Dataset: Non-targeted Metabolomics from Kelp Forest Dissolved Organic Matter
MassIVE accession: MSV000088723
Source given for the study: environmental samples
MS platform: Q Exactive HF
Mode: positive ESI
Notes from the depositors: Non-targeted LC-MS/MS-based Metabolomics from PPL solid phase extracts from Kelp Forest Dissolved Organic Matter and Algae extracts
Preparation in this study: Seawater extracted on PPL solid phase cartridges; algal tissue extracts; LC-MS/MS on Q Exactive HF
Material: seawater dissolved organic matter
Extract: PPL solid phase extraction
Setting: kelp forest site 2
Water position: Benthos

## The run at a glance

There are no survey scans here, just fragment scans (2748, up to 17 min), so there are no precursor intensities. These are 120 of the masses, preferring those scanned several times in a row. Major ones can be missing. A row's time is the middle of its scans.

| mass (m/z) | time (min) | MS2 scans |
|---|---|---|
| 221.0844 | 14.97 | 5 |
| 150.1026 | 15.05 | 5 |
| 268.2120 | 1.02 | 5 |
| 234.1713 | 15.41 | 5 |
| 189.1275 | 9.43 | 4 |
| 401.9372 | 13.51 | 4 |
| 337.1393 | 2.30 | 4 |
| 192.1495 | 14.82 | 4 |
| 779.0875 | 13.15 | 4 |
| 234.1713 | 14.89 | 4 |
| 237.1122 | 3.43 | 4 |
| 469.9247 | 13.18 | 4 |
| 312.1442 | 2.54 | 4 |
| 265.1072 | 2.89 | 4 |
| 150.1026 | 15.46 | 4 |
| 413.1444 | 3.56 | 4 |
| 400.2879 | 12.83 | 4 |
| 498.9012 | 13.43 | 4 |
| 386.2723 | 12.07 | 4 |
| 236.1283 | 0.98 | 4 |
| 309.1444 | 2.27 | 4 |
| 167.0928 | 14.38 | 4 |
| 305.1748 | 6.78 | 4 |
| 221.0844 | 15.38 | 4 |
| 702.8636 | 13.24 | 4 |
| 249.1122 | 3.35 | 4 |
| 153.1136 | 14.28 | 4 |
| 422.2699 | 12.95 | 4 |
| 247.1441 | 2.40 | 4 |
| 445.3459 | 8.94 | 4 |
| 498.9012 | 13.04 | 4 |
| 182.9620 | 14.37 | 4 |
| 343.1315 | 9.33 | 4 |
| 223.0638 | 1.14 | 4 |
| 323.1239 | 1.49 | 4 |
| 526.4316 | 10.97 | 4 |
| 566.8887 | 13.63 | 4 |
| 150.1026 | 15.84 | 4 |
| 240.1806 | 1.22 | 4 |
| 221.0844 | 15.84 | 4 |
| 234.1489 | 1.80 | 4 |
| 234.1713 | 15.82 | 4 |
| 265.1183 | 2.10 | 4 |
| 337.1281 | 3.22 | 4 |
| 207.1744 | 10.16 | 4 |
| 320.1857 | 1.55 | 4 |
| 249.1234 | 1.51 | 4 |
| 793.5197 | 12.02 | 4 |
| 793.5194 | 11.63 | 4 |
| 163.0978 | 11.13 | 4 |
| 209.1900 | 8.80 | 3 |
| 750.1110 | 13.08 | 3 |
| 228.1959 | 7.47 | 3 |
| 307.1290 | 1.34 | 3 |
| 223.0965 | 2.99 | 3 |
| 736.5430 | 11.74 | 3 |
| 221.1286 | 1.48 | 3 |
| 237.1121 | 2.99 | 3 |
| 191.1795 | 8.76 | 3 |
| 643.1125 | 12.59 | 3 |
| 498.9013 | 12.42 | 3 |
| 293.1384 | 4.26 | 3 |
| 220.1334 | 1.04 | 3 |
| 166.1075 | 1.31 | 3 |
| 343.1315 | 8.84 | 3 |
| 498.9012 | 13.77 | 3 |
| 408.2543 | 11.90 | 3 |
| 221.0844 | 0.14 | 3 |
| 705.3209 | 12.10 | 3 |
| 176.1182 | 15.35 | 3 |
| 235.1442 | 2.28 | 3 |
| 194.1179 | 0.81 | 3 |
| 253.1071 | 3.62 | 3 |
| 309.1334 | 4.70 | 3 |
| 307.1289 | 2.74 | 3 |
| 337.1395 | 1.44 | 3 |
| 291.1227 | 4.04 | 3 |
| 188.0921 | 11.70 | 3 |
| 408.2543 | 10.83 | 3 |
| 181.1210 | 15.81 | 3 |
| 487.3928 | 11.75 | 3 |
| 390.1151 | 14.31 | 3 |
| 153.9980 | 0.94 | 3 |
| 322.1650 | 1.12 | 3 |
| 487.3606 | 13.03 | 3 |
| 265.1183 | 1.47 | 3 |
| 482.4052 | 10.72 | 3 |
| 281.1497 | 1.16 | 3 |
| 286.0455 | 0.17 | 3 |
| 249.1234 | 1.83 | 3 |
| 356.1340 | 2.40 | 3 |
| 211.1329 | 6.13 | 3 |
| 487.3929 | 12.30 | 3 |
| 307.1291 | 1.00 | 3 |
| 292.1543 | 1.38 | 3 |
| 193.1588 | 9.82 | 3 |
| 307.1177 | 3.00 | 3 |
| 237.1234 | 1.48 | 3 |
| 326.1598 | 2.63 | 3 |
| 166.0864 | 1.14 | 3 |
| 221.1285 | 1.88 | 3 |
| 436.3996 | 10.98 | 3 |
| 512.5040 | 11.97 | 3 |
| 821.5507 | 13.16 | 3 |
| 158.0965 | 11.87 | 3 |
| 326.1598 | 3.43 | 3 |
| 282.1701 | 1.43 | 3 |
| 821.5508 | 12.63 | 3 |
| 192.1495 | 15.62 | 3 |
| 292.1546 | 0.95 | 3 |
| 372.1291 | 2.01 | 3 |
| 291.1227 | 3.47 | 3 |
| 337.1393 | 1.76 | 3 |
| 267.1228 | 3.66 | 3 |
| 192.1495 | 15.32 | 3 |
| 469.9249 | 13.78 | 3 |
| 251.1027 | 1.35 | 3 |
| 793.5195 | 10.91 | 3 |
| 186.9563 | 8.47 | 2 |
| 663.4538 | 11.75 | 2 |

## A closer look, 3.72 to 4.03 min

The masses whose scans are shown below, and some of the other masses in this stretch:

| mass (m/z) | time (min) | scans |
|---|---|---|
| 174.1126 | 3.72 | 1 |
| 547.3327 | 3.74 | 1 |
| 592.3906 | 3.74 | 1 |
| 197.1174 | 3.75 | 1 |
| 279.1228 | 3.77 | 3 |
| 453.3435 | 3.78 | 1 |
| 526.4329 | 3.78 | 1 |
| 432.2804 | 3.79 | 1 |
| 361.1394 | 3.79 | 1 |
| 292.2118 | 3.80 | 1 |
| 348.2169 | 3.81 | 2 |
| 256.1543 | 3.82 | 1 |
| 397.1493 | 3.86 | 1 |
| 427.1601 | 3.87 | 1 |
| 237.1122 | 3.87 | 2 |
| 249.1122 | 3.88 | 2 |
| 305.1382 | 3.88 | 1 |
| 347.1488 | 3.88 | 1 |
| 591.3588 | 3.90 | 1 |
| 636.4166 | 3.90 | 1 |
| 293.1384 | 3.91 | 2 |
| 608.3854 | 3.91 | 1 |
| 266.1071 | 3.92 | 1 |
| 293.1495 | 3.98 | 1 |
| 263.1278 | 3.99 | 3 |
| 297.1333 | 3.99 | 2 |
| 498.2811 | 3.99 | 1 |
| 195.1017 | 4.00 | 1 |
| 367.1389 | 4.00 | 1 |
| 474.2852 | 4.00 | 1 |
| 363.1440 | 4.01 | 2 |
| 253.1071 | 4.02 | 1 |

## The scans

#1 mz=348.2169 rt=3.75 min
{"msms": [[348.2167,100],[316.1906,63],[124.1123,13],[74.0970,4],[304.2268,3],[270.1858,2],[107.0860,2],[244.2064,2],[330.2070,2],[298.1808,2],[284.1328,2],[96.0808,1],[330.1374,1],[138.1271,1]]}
Ion C20H30NO4+, likely [M+H]+ of C20H29NO4; structure open.
Peak formulas, by exact mass: 74.0970 = C4H12N+; 124.1123 = C8H14N+; 316.1906 = C19H26NO3+ (loss of CH4O); 348.2167 = C20H30NO4+ (precursor)

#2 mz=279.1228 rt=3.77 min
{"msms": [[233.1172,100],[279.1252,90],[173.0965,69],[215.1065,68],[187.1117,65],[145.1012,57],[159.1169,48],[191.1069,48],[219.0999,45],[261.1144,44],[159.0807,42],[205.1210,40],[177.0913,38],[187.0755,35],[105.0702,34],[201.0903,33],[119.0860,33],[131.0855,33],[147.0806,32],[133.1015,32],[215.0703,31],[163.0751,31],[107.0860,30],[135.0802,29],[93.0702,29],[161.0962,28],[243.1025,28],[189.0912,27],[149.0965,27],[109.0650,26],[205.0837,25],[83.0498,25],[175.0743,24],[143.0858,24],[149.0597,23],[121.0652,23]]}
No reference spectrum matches. No formula scored well. Precursor loses 2 H2O to 243.1025, CH2O2 to 233.1172, CH2O2 + H2O to 215.1065, C5H8O4 to 147.0806. Small ions: 161.0962 C11H13O+, 159.1169 C12H15+, 149.0965 C10H13O+, 147.0806 C10H11O+, 145.1012 C11H13+, 143.0858 C11H11+, 133.1015 C10H13+, 131.0855 C10H11+, 121.0652 C8H9O+, 119.0860 C9H11+, 109.0650 C7H9O+, 107.0860 C8H11+, 105.0702 C8H9+, 93.0702 C7H9+, 83.0498 C5H7O+.

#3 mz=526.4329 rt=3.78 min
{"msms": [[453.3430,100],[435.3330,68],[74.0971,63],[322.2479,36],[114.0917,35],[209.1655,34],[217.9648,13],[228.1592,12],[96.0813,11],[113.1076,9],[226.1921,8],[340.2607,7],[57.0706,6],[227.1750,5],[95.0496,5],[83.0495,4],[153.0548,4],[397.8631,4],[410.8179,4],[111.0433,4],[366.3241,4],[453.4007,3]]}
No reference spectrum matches. No formula scored well. Small ions: 114.0917 C6H12NO+, 113.1076 C6H13N2+, 96.0813 C6H10N+, 74.0971 C4H12N+.

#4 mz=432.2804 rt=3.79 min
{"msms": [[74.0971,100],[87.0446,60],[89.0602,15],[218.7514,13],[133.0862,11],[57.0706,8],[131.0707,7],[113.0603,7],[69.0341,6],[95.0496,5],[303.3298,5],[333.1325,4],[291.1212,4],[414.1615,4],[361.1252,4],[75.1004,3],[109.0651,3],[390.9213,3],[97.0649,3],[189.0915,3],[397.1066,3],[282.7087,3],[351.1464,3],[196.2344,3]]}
Tentative composition C18H42NO10+.
Peak formulas, by exact mass: 57.0706 = C4H9+; 69.0341 = C4H5O+; 87.0446 = C4H7O2+; 89.0602 = C4H9O2+; 95.0496 = C6H7O+; 113.0603 = C6H9O2+; 131.0707 = C6H11O3+; 133.0862 = C6H13O3+

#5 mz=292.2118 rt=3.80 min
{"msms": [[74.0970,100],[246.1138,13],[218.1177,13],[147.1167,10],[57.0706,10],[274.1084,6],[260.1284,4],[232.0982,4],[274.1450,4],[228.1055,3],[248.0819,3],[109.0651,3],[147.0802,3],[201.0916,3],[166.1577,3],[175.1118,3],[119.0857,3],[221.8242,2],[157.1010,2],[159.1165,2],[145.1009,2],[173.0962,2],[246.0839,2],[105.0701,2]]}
Tentative composition C14H30NO5+. Another ion of the same compound would help confirm this.
Peak formulas, by exact mass: 57.0706 = C4H9+; 74.0970 = C4H12N+; 147.1167 = C11H15+

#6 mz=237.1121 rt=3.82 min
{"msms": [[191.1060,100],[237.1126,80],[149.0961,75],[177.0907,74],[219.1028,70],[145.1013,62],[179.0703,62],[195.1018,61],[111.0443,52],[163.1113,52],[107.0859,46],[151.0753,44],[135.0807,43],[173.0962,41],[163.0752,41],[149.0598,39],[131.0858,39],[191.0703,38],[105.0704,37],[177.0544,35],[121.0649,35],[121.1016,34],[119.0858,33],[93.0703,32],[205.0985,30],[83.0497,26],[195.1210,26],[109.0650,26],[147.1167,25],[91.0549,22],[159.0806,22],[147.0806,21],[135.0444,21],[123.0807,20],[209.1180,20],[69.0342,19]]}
The ion is C13H17O4+.
Peak formulas, by exact mass: 69.0342 = C4H5O+; 83.0497 = C5H7O+; 91.0549 = C7H7+; 93.0703 = C7H9+; 105.0704 = C8H9+; 107.0859 = C8H11+; 109.0650 = C7H9O+; 111.0443 = C6H7O2+; 119.0858 = C9H11+; 121.0649 = C8H9O+; 121.1016 = C9H13+; 123.0807 = C8H11O+; 131.0858 = C10H11+; 135.0444 = C8H7O2+; 135.0807 = C9H11O+; 145.1013 = C11H13+ (loss of C2H4O4); 147.0806 = C10H11O+ (loss of C3H6O3); 147.1167 = C11H15+ (loss of C2H2O4); 149.0598 = C9H9O2+ (loss of C4H8O2); 149.0961 = C10H13O+ (loss of C3H4O3); 151.0753 = C9H11O2+ (loss of C4H6O2); 159.0806 = C11H11O+ (loss of C2H6O3); 163.0752 = C10H11O2+ (loss of C3H6O2); 163.1113 = C11H15O+ (loss of C2H2O3); 173.0962 = C12H13O+ (loss of CH2O2 + H2O); 177.0544 = C10H9O3+ (loss of C3H8O); 177.0907 = C11H13O2+ (loss of C2H4O2); 179.0703 = C10H11O3+ (loss of C3H6O); 191.0703 = C11H11O3+ (loss of C2H6O); 195.1018 = C11H15O3+ (loss of C2H2O); 209.1180 = C12H17O3+ (loss of CO); 219.1028 = C13H15O3+ (loss of H2O); 237.1126 = C13H17O4+ (precursor)

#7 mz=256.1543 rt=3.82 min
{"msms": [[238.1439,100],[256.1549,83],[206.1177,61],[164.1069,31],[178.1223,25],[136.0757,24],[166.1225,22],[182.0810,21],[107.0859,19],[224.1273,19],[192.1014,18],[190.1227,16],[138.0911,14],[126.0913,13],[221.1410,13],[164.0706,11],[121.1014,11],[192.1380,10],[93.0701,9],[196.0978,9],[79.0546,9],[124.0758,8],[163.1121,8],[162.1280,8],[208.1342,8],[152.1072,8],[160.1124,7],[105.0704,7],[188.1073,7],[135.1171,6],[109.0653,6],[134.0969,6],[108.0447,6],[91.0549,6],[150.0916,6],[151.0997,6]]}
Ion C13H22NO4+, likely [M+H]+ of C13H21NO4; structure open.
Peak formulas, by exact mass: 79.0546 = C6H7+; 91.0549 = C7H7+; 93.0701 = C7H9+; 105.0704 = C8H9+; 107.0859 = C8H11+; 108.0447 = C6H6NO+; 109.0653 = C7H9O+; 121.1014 = C9H13+; 124.0758 = C7H10NO+; 126.0913 = C7H12NO+; 134.0969 = C9H12N+; 135.1171 = C10H15+; 136.0757 = C8H10NO+; 138.0911 = C8H12NO+; 150.0916 = C9H12NO+; 152.1072 = C9H14NO+; 160.1124 = C11H14N+; 162.1280 = C11H16N+ (loss of C2H6O4); 163.1121 = C11H15O+ (loss of C2H7NO3); 164.1069 = C10H14NO+ (loss of C3H8O3); 166.1225 = C10H16NO+ (loss of C3H6O3); 178.1223 = C11H16NO+ (loss of C2H6O3); 182.0810 = C9H12NO3+ (loss of C4H10O); 188.1073 = C12H14NO+; 190.1227 = C12H16NO+; 192.1380 = C12H18NO+ (loss of CH2O2 + H2O); 196.0978 = C10H14NO3+ (loss of C3H8O); 206.1177 = C12H16NO2+; 208.1342 = C12H18NO2+ (loss of CH4O2); 221.1410 = C13H19NO2+•; 238.1439 = C13H20NO3+ (loss of H2O); 256.1549 = C13H22NO4+ (precursor)

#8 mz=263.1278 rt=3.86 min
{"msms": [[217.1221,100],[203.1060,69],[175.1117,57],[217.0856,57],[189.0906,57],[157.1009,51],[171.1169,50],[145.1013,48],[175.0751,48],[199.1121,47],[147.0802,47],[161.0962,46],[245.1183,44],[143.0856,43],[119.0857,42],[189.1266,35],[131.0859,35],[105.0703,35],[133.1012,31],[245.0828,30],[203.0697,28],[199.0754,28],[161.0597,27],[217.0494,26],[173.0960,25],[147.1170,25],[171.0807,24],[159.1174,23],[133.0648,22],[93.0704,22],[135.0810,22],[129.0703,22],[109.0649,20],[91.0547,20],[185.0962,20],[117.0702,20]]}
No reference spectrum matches. No formula scored well. Precursor loses H2O to 245.1183, CH2O2 to 217.1221, C2H6O to 217.0856, CH2O2 + H2O to 199.1121. Small ions: 171.1169 C13H15+, 161.0962 C11H13O+, 159.1174 C12H15+, 147.1170 C11H15+, 145.1013 C11H13+, 143.0856 C11H11+, 135.0810 C9H11O+, 133.1012 C10H13+, 133.0648 C9H9O+, 131.0859 C10H11+, 129.0703 C10H9+, 119.0857 C9H11+, 117.0702 C9H9+, 109.0649 C7H9O+, 105.0703 C8H9+, 93.0704 C7H9+, 91.0547 C7H7+. Commonly read as 91.0547 (benzyl or tropylium), though other structures fit.

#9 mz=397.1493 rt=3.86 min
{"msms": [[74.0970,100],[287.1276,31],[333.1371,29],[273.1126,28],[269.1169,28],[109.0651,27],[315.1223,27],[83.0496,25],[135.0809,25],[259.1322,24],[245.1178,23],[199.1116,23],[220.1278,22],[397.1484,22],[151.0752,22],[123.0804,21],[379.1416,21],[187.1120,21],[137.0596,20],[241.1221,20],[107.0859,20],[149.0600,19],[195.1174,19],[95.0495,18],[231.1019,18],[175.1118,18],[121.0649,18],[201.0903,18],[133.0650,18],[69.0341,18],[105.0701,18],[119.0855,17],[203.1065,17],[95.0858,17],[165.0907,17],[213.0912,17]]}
Ion C19H25O9+, likely [M+H]+ of C19H24O9; structure open.
Peak formulas, by exact mass: 69.0341 = C4H5O+; 83.0496 = C5H7O+; 95.0495 = C6H7O+; 95.0858 = C7H11+; 105.0701 = C8H9+; 107.0859 = C8H11+; 109.0651 = C7H9O+; 119.0855 = C9H11+; 121.0649 = C8H9O+; 123.0804 = C8H11O+; 133.0650 = C9H9O+; 135.0809 = C9H11O+; 137.0596 = C8H9O2+; 149.0600 = C9H9O2+; 151.0752 = C9H11O2+; 165.0907 = C10H13O2+; 175.1118 = C12H15O+; 187.1120 = C13H15O+; 195.1174 = C15H15+; 199.1116 = C14H15O+; 203.1065 = C13H15O2+; 213.0912 = C14H13O2+; 231.1019 = C14H15O3+; 241.1221 = C16H17O2+; 245.1178 = C15H17O3+; 273.1126 = C16H17O4+; 287.1276 = C17H19O4+; 397.1484 = C19H25O9+ (precursor)

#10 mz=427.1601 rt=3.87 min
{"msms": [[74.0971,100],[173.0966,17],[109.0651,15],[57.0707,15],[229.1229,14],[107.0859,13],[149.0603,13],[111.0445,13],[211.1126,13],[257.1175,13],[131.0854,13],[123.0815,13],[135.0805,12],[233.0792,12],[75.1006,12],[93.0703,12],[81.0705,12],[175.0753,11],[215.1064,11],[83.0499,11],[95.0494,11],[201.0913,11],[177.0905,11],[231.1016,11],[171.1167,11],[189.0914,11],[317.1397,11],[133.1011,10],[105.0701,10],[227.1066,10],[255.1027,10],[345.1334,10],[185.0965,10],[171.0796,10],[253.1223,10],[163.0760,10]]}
Tentative composition C20H27O10+. Another ion of the same compound would help confirm this.
Peak formulas, by exact mass: 57.0707 = C4H9+; 81.0705 = C6H9+; 83.0499 = C5H7O+; 93.0703 = C7H9+; 95.0494 = C6H7O+; 105.0701 = C8H9+; 107.0859 = C8H11+; 109.0651 = C7H9O+; 111.0445 = C6H7O2+; 123.0815 = C8H11O+; 131.0854 = C10H11+; 133.1011 = C10H13+; 135.0805 = C9H11O+; 149.0603 = C9H9O2+; 163.0760 = C10H11O2+; 171.1167 = C13H15+; 173.0966 = C12H13O+; 175.0753 = C11H11O2+; 177.0905 = C11H13O2+; 185.0965 = C13H13O+; 189.0914 = C12H13O2+; 201.0913 = C13H13O2+; 211.1126 = C15H15O+; 215.1064 = C14H15O2+; 227.1066 = C15H15O2+; 229.1229 = C15H17O2+; 231.1016 = C14H15O3+; 253.1223 = C17H17O2+; 257.1175 = C16H17O3+; 317.1397 = C18H21O5+; 345.1334 = C19H21O6+

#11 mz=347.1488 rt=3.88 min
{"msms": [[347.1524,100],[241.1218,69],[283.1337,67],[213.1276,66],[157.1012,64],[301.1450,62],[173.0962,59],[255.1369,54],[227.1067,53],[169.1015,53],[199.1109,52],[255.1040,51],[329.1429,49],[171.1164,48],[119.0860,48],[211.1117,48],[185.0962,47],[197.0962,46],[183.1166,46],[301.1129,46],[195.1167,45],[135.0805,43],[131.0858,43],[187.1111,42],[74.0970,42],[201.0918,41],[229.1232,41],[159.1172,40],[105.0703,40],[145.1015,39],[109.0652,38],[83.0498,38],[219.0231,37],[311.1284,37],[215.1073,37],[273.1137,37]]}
Ion C19H23O6+, likely [M+H]+ of C19H22O6; structure open.
Peak formulas, by exact mass: 83.0498 = C5H7O+; 105.0703 = C8H9+; 109.0652 = C7H9O+; 119.0860 = C9H11+; 131.0858 = C10H11+; 135.0805 = C9H11O+; 145.1015 = C11H13+; 157.1012 = C12H13+; 159.1172 = C12H15+; 169.1015 = C13H13+; 171.1164 = C13H15+; 173.0962 = C12H13O+; 183.1166 = C14H15+; 185.0962 = C13H13O+; 195.1167 = C15H15+; 197.0962 = C14H13O+; 201.0918 = C13H13O2+; 211.1117 = C15H15O+; 213.1276 = C15H17O+; 215.1073 = C14H15O2+; 227.1067 = C15H15O2+; 229.1232 = C15H17O2+; 273.1137 = C16H17O4+ (loss of C3H6O2); 283.1337 = C18H19O3+ (loss of CH2O2 + H2O); 301.1450 = C18H21O4+ (loss of CH2O2); 311.1284 = C19H19O4+ (loss of 2 H2O); 347.1524 = C19H23O6+ (precursor)

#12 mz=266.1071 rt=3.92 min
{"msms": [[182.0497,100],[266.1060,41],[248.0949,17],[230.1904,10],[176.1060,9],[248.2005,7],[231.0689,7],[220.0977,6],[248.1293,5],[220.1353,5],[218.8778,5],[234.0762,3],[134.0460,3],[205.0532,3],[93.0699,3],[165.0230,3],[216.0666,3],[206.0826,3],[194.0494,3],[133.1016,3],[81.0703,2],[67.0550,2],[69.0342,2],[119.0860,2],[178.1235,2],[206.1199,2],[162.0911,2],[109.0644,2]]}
Tentative composition C11H16N5OS+. This spectrum alone may not be enough to confirm it.
Peak formulas, by exact mass: 182.0497 = C6H8N5S+ (loss of C5H8O); 266.1060 = C11H16N5OS+ (precursor)
Candidates for C11H15N5OS [M+H]+, with the chance of each: CSc1nc(NCC=C(C)CO)c2[nH]cnc2n1 (44%); not listed (56%)

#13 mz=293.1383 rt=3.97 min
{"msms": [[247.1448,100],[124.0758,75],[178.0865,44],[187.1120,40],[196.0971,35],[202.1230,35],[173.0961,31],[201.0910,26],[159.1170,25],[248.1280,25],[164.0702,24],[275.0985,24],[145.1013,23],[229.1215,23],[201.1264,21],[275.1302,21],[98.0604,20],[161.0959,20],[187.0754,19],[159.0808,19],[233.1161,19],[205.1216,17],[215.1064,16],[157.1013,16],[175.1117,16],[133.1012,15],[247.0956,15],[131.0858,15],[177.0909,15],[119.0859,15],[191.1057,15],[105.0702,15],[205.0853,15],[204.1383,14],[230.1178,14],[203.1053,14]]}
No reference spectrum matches. No formula scored well. Precursor loses C5H8O4 to 161.0959, C6H10O5 to 131.0858. Small ions: 173.0961 C12H13O+, 159.1170 C12H15+, 157.1013 C12H13+, 145.1013 C11H13+, 133.1012 C10H13+, 131.0858 C10H11+, 124.0758 C7H10NO+, 119.0859 C9H11+, 105.0702 C8H9+, 98.0604 C5H8NO+.

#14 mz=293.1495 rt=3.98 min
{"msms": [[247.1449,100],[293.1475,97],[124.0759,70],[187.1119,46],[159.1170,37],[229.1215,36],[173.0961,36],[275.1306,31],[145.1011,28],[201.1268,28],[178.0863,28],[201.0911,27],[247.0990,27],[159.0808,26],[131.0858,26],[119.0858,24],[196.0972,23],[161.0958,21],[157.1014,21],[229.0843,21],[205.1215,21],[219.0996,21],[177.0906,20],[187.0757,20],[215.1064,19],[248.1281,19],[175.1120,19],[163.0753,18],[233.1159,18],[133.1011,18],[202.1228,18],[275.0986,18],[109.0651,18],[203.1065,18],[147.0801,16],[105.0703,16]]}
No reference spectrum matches. Ranked ion formulas (unconfirmed): C15H21N2O4+ 0.92. The first would be C15H20N2O4 as [M+H]+. Assuming C15H21N2O4+: assigned product ions: 248.1281 C14H18NO3+, 247.1449 C14H19N2O2+, 215.1064 C14H15O2+, 203.1065 C13H15O2+, 202.1228 C13H16NO+, 201.0911 C13H13O2+, 196.0972 C10H14NO3+, 187.1119 C13H15O+, 187.0757 C12H11O2+, 178.0863 C10H12NO2+, 177.0906 C11H13O2+, 175.1120 C12H15O+, 173.0961 C12H13O+, 163.0753 C10H11O2+, 161.0958 C11H13O+, 159.1170 C12H15+, 159.0808 C11H11O+, 157.1014 C12H13+, 147.0801 C10H11O+, 145.1011 C11H13+, 133.1011 C10H13+, 131.0858 C10H11+, 124.0759 C7H10NO+, 119.0858 C9H11+, 109.0651 C7H9O+, 105.0703 C8H9+. Precursor loses CH3NO to 248.1281, CH2O2 to 247.1449.

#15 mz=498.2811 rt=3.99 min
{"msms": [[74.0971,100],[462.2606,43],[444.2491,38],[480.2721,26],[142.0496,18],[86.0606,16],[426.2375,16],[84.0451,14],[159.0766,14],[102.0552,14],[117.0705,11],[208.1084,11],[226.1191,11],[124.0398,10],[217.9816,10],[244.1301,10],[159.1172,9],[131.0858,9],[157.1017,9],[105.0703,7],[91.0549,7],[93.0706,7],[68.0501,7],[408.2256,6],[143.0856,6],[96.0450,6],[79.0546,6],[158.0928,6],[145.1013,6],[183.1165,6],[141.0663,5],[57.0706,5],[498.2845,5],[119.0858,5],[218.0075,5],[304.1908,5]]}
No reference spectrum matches. Ranked ion formulas (unconfirmed): C24H40N3O8+ 0.84. The first would be C24H39N3O8 as [M+H]+. Assuming C24H40N3O8+: assigned product ions: 480.2721 C24H38N3O7+, 462.2606 C24H36N3O6+, 304.1908 C18H26NO3+, 244.1301 C10H18N3O4+, 226.1191 C10H16N3O3+, 208.1084 C10H14N3O2+, 183.1165 C14H15+, 159.1172 C12H15+, 159.0766 C6H11N2O3+, 158.0928 C6H12N3O2+, 157.1017 C12H13+, 145.1013 C11H13+, 143.0856 C11H11+, 142.0496 C6H8NO3+, 141.0663 C6H9N2O2+, 131.0858 C10H11+, 124.0398 C6H6NO2+, 119.0858 C9H11+, 117.0705 C9H9+, 105.0703 C8H9+, 102.0552 C4H8NO2+, 96.0450 C5H6NO+, 93.0706 C7H9+, 91.0549 C7H7+, 86.0606 C4H8NO+, 84.0451 C4H6NO+, 79.0546 C6H7+, 74.0971 C4H12N+, 68.0501 C4H6N+, 57.0706 C4H9+. Precursor loses H2O to 480.2721, 2 H2O to 462.2606.

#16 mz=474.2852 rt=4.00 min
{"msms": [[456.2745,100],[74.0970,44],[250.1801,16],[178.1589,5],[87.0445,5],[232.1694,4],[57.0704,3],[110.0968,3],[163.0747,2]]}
Tentative composition C27H40NO6+.
Peak formulas, by exact mass: 74.0970 = C4H12N+; 87.0445 = C4H7O2+; 178.1589 = C12H20N+; 250.1801 = C15H24NO2+; 456.2745 = C27H38NO5+ (loss of H2O)

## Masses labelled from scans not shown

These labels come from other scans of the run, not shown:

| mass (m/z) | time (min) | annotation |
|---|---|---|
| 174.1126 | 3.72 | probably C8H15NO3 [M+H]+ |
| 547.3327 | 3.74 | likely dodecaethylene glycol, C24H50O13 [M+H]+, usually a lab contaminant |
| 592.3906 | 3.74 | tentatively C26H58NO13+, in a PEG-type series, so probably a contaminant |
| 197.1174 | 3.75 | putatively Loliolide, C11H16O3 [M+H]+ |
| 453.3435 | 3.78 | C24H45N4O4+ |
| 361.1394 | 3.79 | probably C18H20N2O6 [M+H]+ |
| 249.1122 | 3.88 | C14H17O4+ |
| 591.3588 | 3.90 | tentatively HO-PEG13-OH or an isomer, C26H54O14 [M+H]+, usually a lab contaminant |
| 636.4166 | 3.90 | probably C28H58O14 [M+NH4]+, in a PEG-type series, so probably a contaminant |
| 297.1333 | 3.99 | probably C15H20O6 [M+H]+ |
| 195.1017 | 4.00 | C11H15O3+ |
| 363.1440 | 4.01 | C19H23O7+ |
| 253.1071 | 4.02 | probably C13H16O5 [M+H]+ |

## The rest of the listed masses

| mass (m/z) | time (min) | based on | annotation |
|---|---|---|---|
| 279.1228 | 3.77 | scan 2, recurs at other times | unknown (perhaps background, or a peak's tail) |
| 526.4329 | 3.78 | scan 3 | unknown |
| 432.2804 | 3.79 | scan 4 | tentatively C18H42NO10+ |
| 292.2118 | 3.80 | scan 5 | tentatively C14H30NO5+ |
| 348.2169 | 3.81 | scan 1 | probably C20H29NO4 [M+H]+ |
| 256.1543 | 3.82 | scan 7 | probably C13H21NO4 [M+H]+ |
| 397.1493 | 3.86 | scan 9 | probably C19H24O9 [M+H]+ |
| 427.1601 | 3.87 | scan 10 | tentatively C20H27O10+ |
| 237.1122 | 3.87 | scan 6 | C13H17O4+ |
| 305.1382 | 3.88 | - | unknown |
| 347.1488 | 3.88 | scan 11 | probably C19H22O6 [M+H]+ |
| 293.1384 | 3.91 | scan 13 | unknown |
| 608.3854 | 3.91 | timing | probably [M+NH4]+ of the molecule that gives 591.3588 (tentatively HO-PEG13-OH or an isomer), usually a lab contaminant |
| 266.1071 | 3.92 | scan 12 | tentatively C11H16N5OS+ |
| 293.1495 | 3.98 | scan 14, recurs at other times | unknown (perhaps background, or a peak's tail) |
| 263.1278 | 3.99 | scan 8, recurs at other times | unknown (perhaps background, or a peak's tail) |
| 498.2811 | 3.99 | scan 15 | unknown |
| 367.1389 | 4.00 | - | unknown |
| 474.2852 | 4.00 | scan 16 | tentatively C27H40NO6+ |

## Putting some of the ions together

- At 3.90 min, 2 masses probably come from one molecule, tentatively HO-PEG13-OH or an isomer (C26H54O14), usually a lab contaminant: 591.3588 [M+H]+ and 608.3854 [M+NH4]+.